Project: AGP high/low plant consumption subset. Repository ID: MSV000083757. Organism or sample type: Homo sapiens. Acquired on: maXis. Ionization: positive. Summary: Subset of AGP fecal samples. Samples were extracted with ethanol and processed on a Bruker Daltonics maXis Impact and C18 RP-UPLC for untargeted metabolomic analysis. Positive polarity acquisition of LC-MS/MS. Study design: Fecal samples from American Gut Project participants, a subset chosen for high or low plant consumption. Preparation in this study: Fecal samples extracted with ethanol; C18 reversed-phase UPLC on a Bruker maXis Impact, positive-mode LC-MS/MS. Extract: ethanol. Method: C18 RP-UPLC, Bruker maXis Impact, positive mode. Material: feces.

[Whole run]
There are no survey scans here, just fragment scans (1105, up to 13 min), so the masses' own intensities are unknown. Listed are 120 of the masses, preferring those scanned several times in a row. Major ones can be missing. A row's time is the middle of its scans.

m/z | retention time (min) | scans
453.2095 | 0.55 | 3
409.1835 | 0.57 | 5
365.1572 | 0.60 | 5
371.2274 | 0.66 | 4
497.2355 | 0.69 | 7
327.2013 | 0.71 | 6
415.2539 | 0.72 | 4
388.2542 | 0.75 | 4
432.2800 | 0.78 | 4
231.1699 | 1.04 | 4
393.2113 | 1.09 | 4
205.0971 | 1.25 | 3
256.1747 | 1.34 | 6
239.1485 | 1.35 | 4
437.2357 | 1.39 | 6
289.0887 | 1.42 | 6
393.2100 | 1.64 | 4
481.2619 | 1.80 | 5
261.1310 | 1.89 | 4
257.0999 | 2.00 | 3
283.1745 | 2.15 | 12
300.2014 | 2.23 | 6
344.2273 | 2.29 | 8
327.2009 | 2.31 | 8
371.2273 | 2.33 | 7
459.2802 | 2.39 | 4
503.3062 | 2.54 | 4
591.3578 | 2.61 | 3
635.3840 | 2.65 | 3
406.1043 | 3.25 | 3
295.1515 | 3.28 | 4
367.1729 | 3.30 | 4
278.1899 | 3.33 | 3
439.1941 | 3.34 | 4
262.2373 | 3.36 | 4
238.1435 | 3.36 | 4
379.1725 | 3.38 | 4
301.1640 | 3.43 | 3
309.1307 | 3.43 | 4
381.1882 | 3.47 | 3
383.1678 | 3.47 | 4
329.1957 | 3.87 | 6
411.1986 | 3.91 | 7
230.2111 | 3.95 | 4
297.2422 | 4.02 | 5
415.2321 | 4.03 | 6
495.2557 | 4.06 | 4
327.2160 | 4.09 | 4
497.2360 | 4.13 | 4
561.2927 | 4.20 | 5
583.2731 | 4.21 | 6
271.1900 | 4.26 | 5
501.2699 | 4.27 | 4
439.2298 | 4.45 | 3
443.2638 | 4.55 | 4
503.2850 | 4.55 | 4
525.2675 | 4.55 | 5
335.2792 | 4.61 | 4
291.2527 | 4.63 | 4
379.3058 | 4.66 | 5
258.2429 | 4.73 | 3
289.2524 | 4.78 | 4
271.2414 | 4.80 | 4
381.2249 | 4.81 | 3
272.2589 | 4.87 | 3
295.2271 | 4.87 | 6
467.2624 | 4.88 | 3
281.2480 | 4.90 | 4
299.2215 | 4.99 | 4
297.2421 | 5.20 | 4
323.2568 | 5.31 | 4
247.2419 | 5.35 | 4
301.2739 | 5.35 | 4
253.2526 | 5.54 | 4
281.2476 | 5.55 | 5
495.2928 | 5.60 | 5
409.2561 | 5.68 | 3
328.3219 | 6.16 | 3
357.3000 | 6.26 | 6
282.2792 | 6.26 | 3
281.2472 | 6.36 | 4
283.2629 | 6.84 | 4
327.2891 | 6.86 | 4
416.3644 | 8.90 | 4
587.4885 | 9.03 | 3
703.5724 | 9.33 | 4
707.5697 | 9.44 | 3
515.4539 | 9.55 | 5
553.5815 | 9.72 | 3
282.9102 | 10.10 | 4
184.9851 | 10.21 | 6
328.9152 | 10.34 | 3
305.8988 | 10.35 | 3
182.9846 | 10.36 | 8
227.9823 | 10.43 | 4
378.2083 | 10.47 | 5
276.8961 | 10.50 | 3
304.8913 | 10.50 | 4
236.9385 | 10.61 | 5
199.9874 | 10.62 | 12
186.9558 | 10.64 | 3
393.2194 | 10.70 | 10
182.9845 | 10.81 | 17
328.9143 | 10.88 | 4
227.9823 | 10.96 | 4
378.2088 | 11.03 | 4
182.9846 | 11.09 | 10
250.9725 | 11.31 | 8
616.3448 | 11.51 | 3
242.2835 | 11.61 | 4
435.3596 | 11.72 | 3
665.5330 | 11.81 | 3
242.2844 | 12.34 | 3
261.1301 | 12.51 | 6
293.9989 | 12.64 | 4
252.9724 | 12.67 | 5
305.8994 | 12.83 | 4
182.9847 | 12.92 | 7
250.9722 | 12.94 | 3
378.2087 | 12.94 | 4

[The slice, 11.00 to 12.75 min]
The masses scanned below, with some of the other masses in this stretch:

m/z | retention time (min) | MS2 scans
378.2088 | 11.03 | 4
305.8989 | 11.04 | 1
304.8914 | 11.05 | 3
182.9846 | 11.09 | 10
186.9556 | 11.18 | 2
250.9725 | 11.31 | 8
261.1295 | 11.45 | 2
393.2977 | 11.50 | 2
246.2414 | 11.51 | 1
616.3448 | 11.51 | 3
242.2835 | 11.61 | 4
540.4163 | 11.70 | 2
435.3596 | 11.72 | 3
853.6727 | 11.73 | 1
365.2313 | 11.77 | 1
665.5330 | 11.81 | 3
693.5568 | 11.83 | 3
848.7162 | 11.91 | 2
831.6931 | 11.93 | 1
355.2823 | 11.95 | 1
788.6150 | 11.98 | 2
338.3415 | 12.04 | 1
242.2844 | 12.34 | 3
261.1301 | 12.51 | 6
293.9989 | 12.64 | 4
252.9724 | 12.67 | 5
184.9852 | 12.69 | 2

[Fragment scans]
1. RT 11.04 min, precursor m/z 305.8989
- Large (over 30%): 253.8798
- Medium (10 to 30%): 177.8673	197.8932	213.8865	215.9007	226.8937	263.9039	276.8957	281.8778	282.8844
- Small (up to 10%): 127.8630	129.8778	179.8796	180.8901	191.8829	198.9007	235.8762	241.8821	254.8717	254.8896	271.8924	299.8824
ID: Likely inorganic or metal-containing ion.

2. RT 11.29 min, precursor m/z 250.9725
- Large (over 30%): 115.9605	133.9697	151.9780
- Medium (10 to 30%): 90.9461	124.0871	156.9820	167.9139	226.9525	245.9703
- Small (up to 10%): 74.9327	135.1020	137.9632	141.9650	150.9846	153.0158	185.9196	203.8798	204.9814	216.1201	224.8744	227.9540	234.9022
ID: Likely inorganic or metal-containing ion.

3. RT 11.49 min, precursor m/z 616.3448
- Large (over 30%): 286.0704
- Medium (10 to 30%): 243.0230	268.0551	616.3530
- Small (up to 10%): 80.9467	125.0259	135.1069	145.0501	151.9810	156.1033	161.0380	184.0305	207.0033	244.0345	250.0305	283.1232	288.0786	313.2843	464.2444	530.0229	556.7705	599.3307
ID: Tentative composition C27H55NO12P+. This scan alone may not settle the call.

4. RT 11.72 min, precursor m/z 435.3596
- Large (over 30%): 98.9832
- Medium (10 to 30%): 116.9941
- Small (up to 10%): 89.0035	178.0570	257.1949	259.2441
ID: [M+H]+ of C24H51O4P; a weak lead is Tris(2-ethylhexyl)phosphate, CCCCC(CC)COP(=O)(OCC(CC)CCCC)OCC(CC)CCCC or something close to it. Likely class: Organic phosphoric acids and derivatives. This scan alone may not settle the call.
Annotated peaks: m/z 98.9832 H4O4P+
Candidates for C24H51O4P [M+H]+, with the chance of each: Tris(2-ethylhexyl)phosphate, CCCCC(CC)COP(=O)(OCC(CC)CCCC)OCC(CC)CCCC: 0.32 | didodecyl hydrogen phosphate, CCCCCCCCCCCCOP(=O)(O)OCCCCCCCCCCCC: 0.04 | trioctyl phosphate, CCCCCCCCOP(=O)(OCCCCCCCC)OCCCCCCCC: 0.03 | other: 0.61

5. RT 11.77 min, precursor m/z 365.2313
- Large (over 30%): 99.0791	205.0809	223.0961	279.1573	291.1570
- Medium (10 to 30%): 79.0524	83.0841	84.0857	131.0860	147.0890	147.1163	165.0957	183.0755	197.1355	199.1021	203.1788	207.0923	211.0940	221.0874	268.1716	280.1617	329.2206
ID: Tentative composition C21H33O5+. Much of the strong signal is not assigned to this ion.

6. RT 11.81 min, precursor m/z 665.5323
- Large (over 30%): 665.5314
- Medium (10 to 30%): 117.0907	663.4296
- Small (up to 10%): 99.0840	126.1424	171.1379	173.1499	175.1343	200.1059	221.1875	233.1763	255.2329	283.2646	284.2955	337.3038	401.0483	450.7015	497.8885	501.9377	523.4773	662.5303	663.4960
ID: Small ions: 117.0907 C6H13O2+. No confident formula. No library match.

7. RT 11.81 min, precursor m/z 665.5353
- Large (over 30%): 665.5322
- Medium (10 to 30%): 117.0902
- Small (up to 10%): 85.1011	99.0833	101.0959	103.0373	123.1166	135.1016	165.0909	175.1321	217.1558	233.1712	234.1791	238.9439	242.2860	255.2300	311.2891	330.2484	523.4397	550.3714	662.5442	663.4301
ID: Small ions: 117.0902 C6H13O2+, 101.0959 C6H13O+, 85.1011 C6H13+. No confident formula. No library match.

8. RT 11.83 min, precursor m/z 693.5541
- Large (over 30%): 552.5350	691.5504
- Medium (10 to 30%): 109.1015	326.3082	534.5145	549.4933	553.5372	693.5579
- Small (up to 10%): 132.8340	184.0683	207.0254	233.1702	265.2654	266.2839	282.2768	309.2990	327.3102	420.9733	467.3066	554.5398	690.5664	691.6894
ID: Probably PE-Cer 35:0;O3, C37H77N2O7P, as [M+H]+. This scan alone may not settle the call.
Annotated peaks: m/z 282.2768 C18H36NO+

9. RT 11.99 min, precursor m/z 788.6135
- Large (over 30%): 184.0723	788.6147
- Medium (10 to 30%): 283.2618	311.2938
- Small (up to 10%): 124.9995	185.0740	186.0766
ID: Fragments are those of a phosphatidylcholine. Mass fits PC 36:1, C44H86NO8P, as [M+H]+. Sum composition; the individual chains are not resolved.
Annotated peaks: m/z 124.9995 C2H6O4P+ | m/z 184.0723 C5H15NO4P+ | m/z 283.2618 C18H35O2+ | m/z 788.6147 C44H87NO8P+ (precursor)

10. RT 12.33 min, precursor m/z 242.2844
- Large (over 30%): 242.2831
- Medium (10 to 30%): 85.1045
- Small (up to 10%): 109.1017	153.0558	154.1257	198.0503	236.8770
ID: Tentative composition C16H36N+. This scan alone may not settle the call.

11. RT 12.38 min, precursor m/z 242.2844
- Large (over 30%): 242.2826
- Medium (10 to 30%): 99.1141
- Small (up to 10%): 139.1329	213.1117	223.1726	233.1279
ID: Tentative composition C16H36N+.

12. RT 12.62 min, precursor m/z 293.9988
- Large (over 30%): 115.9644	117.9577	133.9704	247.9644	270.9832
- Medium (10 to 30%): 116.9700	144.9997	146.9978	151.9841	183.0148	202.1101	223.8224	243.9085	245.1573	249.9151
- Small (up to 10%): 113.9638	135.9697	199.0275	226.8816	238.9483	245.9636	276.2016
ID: Likely inorganic or metal-containing ion.

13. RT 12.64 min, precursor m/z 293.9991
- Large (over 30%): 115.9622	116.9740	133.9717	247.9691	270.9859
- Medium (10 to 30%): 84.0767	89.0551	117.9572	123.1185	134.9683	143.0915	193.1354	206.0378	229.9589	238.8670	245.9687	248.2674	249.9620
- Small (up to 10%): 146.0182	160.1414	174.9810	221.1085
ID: Likely inorganic or metal-containing ion.

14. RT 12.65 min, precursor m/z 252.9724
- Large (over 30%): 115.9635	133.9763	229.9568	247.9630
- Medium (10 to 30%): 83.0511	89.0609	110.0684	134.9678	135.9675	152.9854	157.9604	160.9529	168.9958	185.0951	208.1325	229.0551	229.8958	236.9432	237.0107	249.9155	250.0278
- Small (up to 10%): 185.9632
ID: Likely inorganic or metal-containing ion.

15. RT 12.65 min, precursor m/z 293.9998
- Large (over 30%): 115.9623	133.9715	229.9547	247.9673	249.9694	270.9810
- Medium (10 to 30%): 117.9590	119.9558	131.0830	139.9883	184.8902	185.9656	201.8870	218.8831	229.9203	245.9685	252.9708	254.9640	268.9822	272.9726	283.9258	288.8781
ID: Likely inorganic or metal-containing ion.

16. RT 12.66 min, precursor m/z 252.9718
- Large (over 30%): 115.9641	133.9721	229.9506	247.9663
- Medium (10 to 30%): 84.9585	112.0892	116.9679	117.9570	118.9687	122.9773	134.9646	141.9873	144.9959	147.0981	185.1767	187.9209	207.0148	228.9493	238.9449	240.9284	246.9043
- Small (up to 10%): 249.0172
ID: Likely inorganic or metal-containing ion.

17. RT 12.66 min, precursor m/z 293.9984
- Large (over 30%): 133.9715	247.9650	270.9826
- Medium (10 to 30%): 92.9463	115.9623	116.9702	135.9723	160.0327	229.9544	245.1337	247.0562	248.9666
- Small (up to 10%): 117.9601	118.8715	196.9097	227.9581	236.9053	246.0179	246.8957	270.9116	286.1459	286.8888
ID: Likely inorganic or metal-containing ion.

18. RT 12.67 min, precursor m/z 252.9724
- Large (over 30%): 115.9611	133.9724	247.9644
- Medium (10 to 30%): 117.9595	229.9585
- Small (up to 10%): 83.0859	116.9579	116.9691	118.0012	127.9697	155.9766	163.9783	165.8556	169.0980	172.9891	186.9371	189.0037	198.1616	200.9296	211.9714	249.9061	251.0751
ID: Likely inorganic or metal-containing ion.

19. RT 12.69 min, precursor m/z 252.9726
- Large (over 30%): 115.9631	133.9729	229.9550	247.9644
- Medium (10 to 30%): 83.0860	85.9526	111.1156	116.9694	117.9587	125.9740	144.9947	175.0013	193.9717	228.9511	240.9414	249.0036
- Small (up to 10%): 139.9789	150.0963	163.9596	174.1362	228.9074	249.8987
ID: Likely inorganic or metal-containing ion.

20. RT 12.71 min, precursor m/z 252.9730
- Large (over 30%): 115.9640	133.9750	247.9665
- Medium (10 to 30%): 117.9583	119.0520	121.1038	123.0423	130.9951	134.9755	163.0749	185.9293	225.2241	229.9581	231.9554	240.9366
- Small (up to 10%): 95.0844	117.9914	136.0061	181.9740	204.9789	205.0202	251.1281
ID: Likely inorganic or metal-containing ion.

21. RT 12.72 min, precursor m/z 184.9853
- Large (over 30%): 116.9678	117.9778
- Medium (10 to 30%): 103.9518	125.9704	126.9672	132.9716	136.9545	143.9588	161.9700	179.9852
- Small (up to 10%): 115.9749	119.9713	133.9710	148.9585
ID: Likely inorganic or metal-containing ion.

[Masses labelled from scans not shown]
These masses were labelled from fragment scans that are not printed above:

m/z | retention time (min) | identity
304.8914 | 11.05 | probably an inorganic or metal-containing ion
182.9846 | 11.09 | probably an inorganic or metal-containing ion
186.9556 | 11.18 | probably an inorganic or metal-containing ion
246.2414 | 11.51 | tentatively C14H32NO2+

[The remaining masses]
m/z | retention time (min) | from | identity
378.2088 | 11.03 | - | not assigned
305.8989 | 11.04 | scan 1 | probably an inorganic or metal-containing ion
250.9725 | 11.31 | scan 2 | probably an inorganic or metal-containing ion
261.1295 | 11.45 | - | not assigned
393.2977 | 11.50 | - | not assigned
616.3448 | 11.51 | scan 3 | tentatively C27H55NO12P+
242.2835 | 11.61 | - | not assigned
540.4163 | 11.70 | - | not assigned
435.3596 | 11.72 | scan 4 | tentatively Tris(2-ethylhexyl)phosphate or an isomer, C24H51O4P [M+H]+, usually a lab contaminant
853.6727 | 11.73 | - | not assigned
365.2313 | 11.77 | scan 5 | tentatively C21H33O5+ (the spectrum may be mixed)
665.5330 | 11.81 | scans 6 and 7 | not assigned
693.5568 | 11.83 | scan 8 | likely PE-Cer 35:0;O3, C37H77N2O7P [M+H]+
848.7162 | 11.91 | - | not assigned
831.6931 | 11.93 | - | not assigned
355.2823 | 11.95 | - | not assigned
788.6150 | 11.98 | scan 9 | PC 36:1, C44H86NO8P [M+H]+
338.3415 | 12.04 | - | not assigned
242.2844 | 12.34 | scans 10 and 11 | tentatively C16H36N+
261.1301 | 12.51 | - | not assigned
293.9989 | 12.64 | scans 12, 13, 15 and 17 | probably an inorganic or metal-containing ion
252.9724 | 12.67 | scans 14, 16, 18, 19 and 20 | probably an inorganic or metal-containing ion
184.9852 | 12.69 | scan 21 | probably an inorganic or metal-containing ion